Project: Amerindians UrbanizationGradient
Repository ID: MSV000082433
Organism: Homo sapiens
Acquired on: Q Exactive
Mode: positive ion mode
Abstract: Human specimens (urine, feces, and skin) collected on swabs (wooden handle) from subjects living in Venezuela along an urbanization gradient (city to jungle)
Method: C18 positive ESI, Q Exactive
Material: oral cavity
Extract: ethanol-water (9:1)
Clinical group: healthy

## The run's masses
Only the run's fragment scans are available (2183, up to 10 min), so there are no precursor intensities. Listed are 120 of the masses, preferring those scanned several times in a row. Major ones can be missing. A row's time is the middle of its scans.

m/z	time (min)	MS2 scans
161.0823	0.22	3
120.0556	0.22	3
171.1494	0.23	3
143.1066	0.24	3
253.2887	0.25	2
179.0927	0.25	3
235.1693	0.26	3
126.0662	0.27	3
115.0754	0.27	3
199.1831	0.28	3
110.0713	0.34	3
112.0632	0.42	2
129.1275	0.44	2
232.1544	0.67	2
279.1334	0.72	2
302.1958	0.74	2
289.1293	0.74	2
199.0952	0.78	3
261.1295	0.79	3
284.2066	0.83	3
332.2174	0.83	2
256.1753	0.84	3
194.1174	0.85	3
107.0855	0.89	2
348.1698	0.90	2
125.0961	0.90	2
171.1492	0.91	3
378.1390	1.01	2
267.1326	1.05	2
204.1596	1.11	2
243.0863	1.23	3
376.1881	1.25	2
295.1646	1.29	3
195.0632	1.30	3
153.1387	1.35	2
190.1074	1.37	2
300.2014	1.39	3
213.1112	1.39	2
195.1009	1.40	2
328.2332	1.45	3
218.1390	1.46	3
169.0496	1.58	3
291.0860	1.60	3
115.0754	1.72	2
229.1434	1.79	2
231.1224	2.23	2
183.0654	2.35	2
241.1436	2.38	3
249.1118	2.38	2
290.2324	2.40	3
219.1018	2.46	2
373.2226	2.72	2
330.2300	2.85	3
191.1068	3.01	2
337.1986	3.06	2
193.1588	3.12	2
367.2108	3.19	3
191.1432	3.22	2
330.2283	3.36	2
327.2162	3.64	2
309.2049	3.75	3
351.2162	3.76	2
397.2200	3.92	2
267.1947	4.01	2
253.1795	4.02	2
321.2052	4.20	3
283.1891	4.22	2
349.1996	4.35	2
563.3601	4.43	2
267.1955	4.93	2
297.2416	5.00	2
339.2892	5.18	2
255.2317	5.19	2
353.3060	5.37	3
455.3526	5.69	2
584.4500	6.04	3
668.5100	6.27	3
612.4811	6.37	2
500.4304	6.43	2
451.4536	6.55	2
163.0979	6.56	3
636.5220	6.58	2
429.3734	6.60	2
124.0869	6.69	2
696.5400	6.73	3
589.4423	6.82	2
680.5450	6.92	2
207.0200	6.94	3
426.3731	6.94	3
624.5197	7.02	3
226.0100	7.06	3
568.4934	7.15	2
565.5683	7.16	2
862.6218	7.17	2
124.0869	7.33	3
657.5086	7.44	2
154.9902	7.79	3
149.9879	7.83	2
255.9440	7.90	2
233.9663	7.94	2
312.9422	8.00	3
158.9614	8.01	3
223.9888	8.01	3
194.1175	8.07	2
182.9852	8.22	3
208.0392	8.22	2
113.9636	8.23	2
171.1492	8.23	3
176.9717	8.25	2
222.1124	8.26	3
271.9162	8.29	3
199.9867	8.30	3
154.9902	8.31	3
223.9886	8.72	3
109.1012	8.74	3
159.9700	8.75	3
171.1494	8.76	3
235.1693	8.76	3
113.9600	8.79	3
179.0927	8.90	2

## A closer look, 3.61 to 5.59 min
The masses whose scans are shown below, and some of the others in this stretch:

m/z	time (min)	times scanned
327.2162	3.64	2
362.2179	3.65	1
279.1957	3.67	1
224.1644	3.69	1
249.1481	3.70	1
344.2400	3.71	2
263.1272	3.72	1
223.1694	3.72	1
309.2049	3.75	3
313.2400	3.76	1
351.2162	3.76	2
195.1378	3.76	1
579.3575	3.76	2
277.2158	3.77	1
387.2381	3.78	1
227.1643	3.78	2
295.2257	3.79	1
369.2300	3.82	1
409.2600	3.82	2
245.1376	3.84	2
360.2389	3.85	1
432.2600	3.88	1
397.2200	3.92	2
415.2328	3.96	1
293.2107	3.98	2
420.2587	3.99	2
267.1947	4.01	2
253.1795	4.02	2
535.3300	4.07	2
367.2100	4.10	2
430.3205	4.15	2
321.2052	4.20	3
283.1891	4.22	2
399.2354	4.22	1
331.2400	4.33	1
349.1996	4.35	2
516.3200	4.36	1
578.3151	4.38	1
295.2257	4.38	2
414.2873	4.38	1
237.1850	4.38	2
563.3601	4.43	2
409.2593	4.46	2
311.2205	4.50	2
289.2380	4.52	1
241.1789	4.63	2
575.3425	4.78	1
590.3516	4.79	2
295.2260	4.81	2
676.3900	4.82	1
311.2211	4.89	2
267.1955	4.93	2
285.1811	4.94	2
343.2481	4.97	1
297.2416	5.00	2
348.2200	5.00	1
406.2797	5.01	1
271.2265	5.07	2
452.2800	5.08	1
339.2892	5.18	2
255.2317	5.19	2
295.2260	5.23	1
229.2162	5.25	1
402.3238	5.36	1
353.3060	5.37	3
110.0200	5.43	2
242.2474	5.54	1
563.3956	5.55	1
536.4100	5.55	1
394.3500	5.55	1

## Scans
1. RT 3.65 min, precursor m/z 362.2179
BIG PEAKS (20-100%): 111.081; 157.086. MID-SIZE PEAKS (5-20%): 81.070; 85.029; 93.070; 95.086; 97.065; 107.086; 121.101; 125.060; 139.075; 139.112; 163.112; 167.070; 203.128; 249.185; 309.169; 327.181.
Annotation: Ion C17H32NO7+, likely [M+NH4]+ of C17H28O7; structure open. Confidence 0.97.
Peaks: 81.070: C6H9+; 85.029: C4H5O2+; 93.070: C7H9+; 95.086: C7H11+; 97.065: C6H9O+; 107.086: C8H11+; 111.081: C7H11O+; 125.060: C7H9O2+; 139.075: C8H11O2+; 139.112: C9H15O+; 157.086: C8H13O3+; 163.112: C11H15O+; 167.070: C9H11O3+; 203.128: C10H19O4+; 249.185: C16H25O2+; 309.169: C17H25O5+; 327.181: C17H27O6+
Ranked candidates for C17H28O7 [M+NH4]+: Monic acid A, CC(=CC(=O)O)CC1OCC(CC2OC2C(C)C(C)O)C(O)C1O 0.28; something else 0.72

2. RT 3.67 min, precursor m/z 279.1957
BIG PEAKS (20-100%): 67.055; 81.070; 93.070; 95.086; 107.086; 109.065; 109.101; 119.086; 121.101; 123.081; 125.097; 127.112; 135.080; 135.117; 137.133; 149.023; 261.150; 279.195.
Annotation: The ion is C17H27O3+. Confidence 0.99.
Peaks: 67.055: C5H7+; 81.070: C6H9+; 93.070: C7H9+; 95.086: C7H11+; 107.086: C8H11+; 109.065: C7H9O+; 109.101: C8H13+; 119.086: C9H11+; 127.112: C8H15O+; 135.080: C9H11O+; 135.117: C10H15+; 137.133: C10H17+; 279.195: precursor

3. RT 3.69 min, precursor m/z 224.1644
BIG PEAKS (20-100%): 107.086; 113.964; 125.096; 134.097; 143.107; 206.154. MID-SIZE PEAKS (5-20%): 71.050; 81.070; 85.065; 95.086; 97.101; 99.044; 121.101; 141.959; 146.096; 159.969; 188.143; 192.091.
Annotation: The ion is C13H22NO2+. Confidence 1.00.
Peaks: 71.050: C4H7O+; 81.070: C6H9+; 85.065: C5H9O+; 95.086: C7H11+; 97.101: C7H13+; 99.044: C5H7O2+; 107.086: C8H11+; 134.097: C9H12N+; 143.107: C8H15O2+; 146.096: C10H12N+; 188.143: C13H18N+; 206.154: C13H20NO+

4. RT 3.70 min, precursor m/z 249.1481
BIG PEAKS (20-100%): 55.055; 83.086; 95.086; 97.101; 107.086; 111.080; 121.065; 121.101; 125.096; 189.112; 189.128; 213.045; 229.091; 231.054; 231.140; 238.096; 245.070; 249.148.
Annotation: The ion is C15H21O3+. Confidence 1.00.
Peaks: 55.055: C4H7+; 83.086: C6H11+; 95.086: C7H11+; 97.101: C7H13+; 107.086: C8H11+; 111.080: C7H11O+; 121.065: C8H9O+; 189.128: C13H17O+; 231.140: C15H19O2+; 249.148: precursor

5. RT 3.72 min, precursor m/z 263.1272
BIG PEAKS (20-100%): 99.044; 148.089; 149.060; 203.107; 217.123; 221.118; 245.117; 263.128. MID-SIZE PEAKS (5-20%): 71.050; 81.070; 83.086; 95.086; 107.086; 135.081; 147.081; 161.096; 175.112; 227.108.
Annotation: Precursor ion composition C15H19O4+; no structure assigned.
Peaks: 71.050: C4H7O+; 81.070: C6H9+; 83.086: C6H11+; 95.086: C7H11+; 99.044: C5H7O2+; 107.086: C8H11+; 135.081: C9H11O+; 147.081: C10H11O+; 148.089: C10H12O+•; 149.060: C9H9O2+; 161.096: C11H13O+; 175.112: C12H15O+; 203.107: C13H15O2+; 217.123: C14H17O2+; 221.118: C13H17O3+; 227.108: C15H15O2+; 245.117: C15H17O3+; 263.128: precursor

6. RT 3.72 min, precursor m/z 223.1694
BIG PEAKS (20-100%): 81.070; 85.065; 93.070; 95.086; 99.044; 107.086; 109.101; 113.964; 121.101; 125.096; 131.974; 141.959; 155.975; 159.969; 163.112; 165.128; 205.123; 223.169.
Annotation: Ion C14H23O2+, likely [M+H]+ of C14H22O2; structure open. Confidence 0.97.
Peaks: 81.070: C6H9+; 85.065: C5H9O+; 93.070: C7H9+; 95.086: C7H11+; 99.044: C5H7O2+; 107.086: C8H11+; 109.101: C8H13+; 163.112: C11H15O+; 165.128: C11H17O+; 223.169: precursor

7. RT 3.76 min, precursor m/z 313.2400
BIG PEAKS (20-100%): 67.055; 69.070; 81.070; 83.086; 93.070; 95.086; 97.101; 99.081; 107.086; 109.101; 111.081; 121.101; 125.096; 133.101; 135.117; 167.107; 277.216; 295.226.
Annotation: The ion is C18H33O4+. Confidence 1.00.
Peaks: 67.055: C5H7+; 69.070: C5H9+; 81.070: C6H9+; 83.086: C6H11+; 93.070: C7H9+; 95.086: C7H11+; 97.101: C7H13+; 99.081: C6H11O+; 107.086: C8H11+; 109.101: C8H13+; 111.081: C7H11O+; 135.117: C10H15+; 167.107: C10H15O2+; 277.216: C18H29O2+; 295.226: C18H31O3+

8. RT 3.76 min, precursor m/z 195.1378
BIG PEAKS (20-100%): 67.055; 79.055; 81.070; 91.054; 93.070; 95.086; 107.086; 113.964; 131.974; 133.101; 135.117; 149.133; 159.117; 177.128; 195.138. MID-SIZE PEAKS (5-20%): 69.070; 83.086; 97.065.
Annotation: The ion is C12H19O2+. Confidence 1.00.
Peaks: 67.055: C5H7+; 69.070: C5H9+; 79.055: C6H7+; 81.070: C6H9+; 83.086: C6H11+; 91.054: C7H7+; 93.070: C7H9+; 95.086: C7H11+; 97.065: C6H9O+; 107.086: C8H11+; 135.117: C10H15+; 149.133: C11H17+; 159.117: C12H15+; 177.128: C12H17O+; 195.138: precursor

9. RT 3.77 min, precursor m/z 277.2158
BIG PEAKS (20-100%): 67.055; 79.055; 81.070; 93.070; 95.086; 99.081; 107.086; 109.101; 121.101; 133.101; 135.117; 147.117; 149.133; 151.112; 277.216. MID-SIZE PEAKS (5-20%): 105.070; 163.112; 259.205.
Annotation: The ion is C18H29O2+. Confidence 1.00.
Peaks: 67.055: C5H7+; 79.055: C6H7+; 81.070: C6H9+; 93.070: C7H9+; 95.086: C7H11+; 99.081: C6H11O+; 105.070: C8H9+; 107.086: C8H11+; 109.101: C8H13+; 135.117: C10H15+; 147.117: C11H15+; 149.133: C11H17+; 151.112: C10H15O+; 163.112: C11H15O+; 259.205: C18H27O+; 277.216: precursor

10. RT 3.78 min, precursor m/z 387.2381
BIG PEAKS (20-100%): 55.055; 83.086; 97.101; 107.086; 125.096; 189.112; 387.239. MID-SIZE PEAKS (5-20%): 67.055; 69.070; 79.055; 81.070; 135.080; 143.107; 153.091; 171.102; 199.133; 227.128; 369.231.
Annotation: The ion is C20H35O7+. Confidence 1.00.
Peaks: 55.055: C4H7+; 67.055: C5H7+; 69.070: C5H9+; 79.055: C6H7+; 81.070: C6H9+; 83.086: C6H11+; 97.101: C7H13+; 107.086: C8H11+; 135.080: C9H11O+; 143.107: C8H15O2+; 153.091: C9H13O2+; 171.102: C9H15O3+; 189.112: C9H17O4+; 199.133: C11H19O3+; 227.128: C12H19O4+; 387.239: precursor

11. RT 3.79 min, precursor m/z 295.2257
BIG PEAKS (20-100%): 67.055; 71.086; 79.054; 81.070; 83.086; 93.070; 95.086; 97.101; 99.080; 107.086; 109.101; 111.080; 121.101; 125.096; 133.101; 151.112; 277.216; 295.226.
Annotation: The ion is C18H31O3+. Confidence 1.00.
Peaks: 67.055: C5H7+; 71.086: C5H11+; 79.054: C6H7+; 81.070: C6H9+; 83.086: C6H11+; 93.070: C7H9+; 95.086: C7H11+; 97.101: C7H13+; 99.080: C6H11O+; 107.086: C8H11+; 109.101: C8H13+; 111.080: C7H11O+; 151.112: C10H15O+; 277.216: C18H29O2+; 295.226: precursor

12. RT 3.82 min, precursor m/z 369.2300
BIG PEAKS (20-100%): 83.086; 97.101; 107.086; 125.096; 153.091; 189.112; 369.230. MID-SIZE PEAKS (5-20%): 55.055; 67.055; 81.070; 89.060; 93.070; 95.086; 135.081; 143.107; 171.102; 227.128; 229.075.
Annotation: The ion is C20H33O6+. Confidence 0.98.
Peaks: 55.055: C4H7+; 67.055: C5H7+; 81.070: C6H9+; 83.086: C6H11+; 89.060: C4H9O2+; 93.070: C7H9+; 95.086: C7H11+; 97.101: C7H13+; 107.086: C8H11+; 135.081: C9H11O+; 143.107: C8H15O2+; 153.091: C9H13O2+; 171.102: C9H15O3+; 189.112: C9H17O4+; 227.128: C12H19O4+; 369.230: precursor

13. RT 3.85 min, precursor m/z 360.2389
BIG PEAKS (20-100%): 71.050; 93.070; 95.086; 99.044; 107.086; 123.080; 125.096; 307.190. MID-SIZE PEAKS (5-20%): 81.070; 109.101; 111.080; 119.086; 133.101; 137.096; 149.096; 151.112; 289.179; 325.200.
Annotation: Ion C18H34NO6+, likely [M+NH4]+ of C18H30O6; structure open. Confidence 0.98.
Peaks: 71.050: C4H7O+; 81.070: C6H9+; 93.070: C7H9+; 95.086: C7H11+; 99.044: C5H7O2+; 107.086: C8H11+; 109.101: C8H13+; 111.080: C7H11O+; 119.086: C9H11+; 137.096: C9H13O+; 149.096: C10H13O+; 151.112: C10H15O+; 289.179: C18H25O3+; 307.190: C18H27O4+; 325.200: C18H29O5+

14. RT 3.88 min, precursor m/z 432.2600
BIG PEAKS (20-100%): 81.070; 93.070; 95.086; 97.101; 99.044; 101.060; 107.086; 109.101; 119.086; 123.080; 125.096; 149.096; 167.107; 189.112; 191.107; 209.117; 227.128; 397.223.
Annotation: Ion C21H38NO8+, likely [M+NH4]+ of C21H34O8; structure open. Confidence 0.99.
Peaks: 81.070: C6H9+; 93.070: C7H9+; 95.086: C7H11+; 97.101: C7H13+; 99.044: C5H7O2+; 101.060: C5H9O2+; 107.086: C8H11+; 109.101: C8H13+; 119.086: C9H11+; 149.096: C10H13O+; 167.107: C10H15O2+; 189.112: C9H17O4+; 191.107: C12H15O2+; 209.117: C12H17O3+; 227.128: C12H19O4+; 397.223: C21H33O7+

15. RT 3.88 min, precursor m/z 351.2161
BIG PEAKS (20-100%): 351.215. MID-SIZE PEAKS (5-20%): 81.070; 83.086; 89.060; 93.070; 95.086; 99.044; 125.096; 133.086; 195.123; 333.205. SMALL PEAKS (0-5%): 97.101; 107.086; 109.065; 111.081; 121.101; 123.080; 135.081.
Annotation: The ion is C20H31O5+. Confidence 0.99.
Peaks: 81.070: C6H9+; 83.086: C6H11+; 93.070: C7H9+; 95.086: C7H11+; 97.101: C7H13+; 99.044: C5H7O2+; 107.086: C8H11+; 109.065: C7H9O+; 111.081: C7H11O+; 135.081: C9H11O+; 195.123: C8H19O5+; 333.205: C20H29O4+; 351.215: precursor

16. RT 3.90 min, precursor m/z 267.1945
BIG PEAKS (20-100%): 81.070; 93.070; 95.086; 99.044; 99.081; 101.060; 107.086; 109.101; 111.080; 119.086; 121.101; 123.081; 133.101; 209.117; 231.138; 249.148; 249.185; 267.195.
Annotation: The ion is C16H27O3+. Confidence 1.00.
Peaks: 81.070: C6H9+; 93.070: C7H9+; 95.086: C7H11+; 99.044: C5H7O2+; 99.081: C6H11O+; 101.060: C5H9O2+; 107.086: C8H11+; 109.101: C8H13+; 111.080: C7H11O+; 119.086: C9H11+; 209.117: C12H17O3+; 249.185: C16H25O2+; 267.195: precursor

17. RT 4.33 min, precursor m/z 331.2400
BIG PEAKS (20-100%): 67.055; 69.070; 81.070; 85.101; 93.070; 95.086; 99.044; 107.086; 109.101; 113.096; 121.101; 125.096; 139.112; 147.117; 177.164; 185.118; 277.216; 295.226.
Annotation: Small ions: 147.117 C11H15+, 109.101 C8H13+, 107.086 C8H11+, 95.086 C7H11+, 93.070 C7H9+, 85.101 C6H13+, 81.070 C6H9+, 69.070 C5H9+, 67.055 C5H7+. Formula candidates: C18H36O3P+, score 0.19.

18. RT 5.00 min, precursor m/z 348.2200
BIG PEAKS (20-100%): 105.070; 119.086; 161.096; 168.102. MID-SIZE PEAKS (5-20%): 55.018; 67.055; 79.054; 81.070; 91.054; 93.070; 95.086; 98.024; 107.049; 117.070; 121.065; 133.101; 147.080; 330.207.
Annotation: Formula candidates: C17H34NO4S+, score 0.74. If right, neutral C17H33NO4S, [M+H]+. Under C17H34NO4S+: peaks explained: 168.102 C9H14NO2+, 161.096 C11H13O+, 147.080 C10H11O+, 121.065 C8H9O+, 119.086 C9H11+, 117.070 C9H9+, 107.049 C7H7O+, 105.070 C8H9+, 98.024 C4H4NO2+, 95.086 C7H11+, 93.070 C7H9+, 91.054 C7H7+, 81.070 C6H9+, 79.054 C6H7+, 67.055 C5H7+, 55.018 C3H3O+.

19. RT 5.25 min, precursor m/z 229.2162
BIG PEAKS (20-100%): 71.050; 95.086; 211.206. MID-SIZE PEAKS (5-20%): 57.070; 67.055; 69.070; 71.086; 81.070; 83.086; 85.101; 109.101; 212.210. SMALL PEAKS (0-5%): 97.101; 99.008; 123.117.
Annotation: The ion is C14H29O2+. Confidence 1.00.
Peaks: 57.070: C4H9+; 67.055: C5H7+; 69.070: C5H9+; 71.050: C4H7O+; 71.086: C5H11+; 81.070: C6H9+; 83.086: C6H11+; 85.101: C6H13+; 95.086: C7H11+; 109.101: C8H13+; 211.206: C14H27O+

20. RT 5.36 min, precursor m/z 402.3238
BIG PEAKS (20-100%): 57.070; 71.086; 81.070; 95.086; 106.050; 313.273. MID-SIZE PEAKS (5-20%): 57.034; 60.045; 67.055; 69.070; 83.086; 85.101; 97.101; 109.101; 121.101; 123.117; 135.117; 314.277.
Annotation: Ion C22H44NO5+, likely [M+H]+ of C22H43NO5; structure open. Confidence 0.84.
Peaks: 57.034: C3H5O+; 57.070: C4H9+; 60.045: C2H6NO+; 67.055: C5H7+; 69.070: C5H9+; 71.086: C5H11+; 81.070: C6H9+; 83.086: C6H11+; 85.101: C6H13+; 95.086: C7H11+; 97.101: C7H13+; 106.050: C3H8NO3+; 109.101: C8H13+; 123.117: C9H15+; 135.117: C10H15+; 313.273: C19H37O3+
Ranked candidates for C22H43NO5 [M+H]+: CCCCCCCCCCCCCCCC(=O)OCC(O)COC(=O)C(C)N (in silico) 0.14; something else 0.86

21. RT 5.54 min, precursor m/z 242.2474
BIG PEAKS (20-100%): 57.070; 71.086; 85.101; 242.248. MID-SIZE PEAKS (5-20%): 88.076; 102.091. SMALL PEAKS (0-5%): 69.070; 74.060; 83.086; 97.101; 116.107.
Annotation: Ion C15H32NO+, likely [M+H]+ of C15H31NO; structure open. Confidence 0.87.
Peaks: 57.070: C4H9+; 69.070: C5H9+; 71.086: C5H11+; 74.060: C3H8NO+; 83.086: C6H11+; 85.101: C6H13+; 88.076: C4H10NO+; 102.091: C5H12NO+; 116.107: C6H14NO+; 242.248: precursor

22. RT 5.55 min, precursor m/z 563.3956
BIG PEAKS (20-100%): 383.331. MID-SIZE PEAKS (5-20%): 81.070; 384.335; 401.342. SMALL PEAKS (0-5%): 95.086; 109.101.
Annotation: Tentative composition C33H55O7+. Confidence 0.51.
Peaks: 81.070: C6H9+; 95.086: C7H11+; 383.331: C27H43O+; 401.342: C27H45O2+

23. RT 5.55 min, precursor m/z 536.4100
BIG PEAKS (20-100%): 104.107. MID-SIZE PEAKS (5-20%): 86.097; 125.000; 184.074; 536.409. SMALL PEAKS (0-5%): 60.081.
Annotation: Likely the lipid LPC O-20:1 (C28H58NO6P, [M+H]+). Confidence 0.87.
Peaks: 86.097: C5H12N+; 104.107: C5H14NO+; 125.000: C2H6O4P+; 184.074: C5H15NO4P+; 536.409: precursor

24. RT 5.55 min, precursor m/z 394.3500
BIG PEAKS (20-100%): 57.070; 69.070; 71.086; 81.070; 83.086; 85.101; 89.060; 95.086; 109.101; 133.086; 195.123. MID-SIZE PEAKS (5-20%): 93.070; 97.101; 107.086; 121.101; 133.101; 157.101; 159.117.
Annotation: Ion C21H48NO5+, likely [M+NH4]+ of C21H44O5; structure open. Confidence 0.85. Class: Organooxygen compounds. This scan alone may not settle the call.
Peaks: 57.070: C4H9+; 69.070: C5H9+; 71.086: C5H11+; 81.070: C6H9+; 83.086: C6H11+; 85.101: C6H13+; 93.070: C7H9+; 95.086: C7H11+; 97.101: C7H13+; 107.086: C8H11+; 109.101: C8H13+; 159.117: C12H15+; 195.123: C8H19O5+
Ranked candidates for C21H44O5 [M+NH4]+: 2-[2-[2-(2-tridecoxyethoxy)ethoxy]ethoxy]ethanol, CCCCCCCCCCCCCOCCOCCOCCOCCO 0.10; 2-[2-[2-(2-tridecan-7-yloxyethoxy)ethoxy]ethoxy]ethanol, CCCCCCC(CCCCCC)OCCOCCOCCOCCO 0.05; CCCCCCCCCCCC(C)OCCOCCOCCOCCO (in silico) 0.04; something else 0.81

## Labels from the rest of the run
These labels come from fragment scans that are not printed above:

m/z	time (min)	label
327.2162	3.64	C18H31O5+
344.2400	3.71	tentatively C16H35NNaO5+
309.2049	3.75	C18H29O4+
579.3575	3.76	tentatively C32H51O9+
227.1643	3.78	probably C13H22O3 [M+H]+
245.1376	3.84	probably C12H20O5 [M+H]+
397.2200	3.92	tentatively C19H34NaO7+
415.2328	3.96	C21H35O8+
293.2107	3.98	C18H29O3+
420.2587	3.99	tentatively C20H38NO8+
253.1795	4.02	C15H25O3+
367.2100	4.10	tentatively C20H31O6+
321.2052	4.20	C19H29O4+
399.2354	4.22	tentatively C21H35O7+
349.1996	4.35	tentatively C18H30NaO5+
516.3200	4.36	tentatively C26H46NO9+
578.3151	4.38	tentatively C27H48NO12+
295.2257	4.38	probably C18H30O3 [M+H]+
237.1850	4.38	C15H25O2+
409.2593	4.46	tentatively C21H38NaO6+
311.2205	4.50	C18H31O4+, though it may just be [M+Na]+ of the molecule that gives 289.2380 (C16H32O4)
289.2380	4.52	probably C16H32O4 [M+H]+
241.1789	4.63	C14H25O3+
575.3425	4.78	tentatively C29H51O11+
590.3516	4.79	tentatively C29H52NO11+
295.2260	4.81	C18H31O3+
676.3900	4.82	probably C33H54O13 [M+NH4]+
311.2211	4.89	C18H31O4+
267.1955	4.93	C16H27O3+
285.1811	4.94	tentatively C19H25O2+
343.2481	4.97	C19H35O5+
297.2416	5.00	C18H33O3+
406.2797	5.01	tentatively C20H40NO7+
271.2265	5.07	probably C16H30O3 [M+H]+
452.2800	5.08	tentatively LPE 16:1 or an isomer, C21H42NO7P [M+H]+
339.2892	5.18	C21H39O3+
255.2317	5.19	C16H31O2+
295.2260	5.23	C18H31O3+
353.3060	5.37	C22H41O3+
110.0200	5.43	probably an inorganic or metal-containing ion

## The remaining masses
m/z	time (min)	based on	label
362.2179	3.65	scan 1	probably C17H28O7 [M+NH4]+
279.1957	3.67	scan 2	C17H27O3+
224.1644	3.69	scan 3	C13H22NO2+
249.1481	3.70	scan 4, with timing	C15H21O3+, though it may just be [M+Na]+ of the molecule that gives 227.1643 (C13H22O3)
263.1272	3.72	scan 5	C15H19O4+
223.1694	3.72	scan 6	probably C14H22O2 [M+H]+
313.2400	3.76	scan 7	C18H33O4+
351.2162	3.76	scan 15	C20H31O5+
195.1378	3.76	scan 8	C12H19O2+
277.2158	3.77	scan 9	C18H29O2+
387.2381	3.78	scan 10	C20H35O7+
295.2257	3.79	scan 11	C18H31O3+
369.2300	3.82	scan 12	C20H33O6+
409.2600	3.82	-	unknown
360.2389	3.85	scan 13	probably C18H30O6 [M+NH4]+
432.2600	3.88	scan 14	probably C21H34O8 [M+NH4]+
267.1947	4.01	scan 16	C16H27O3+
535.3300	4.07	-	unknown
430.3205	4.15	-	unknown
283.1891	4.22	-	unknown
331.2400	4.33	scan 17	unknown
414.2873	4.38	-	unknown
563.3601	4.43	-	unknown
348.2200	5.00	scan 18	unknown
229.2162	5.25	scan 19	C14H29O2+
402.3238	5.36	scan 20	probably C22H43NO5 [M+H]+
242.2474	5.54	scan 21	probably C15H31NO [M+H]+
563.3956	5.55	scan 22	tentatively C33H55O7+
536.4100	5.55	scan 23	likely LPC O-20:1, C28H58NO6P [M+H]+
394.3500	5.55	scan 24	probably C21H44O5 [M+NH4]+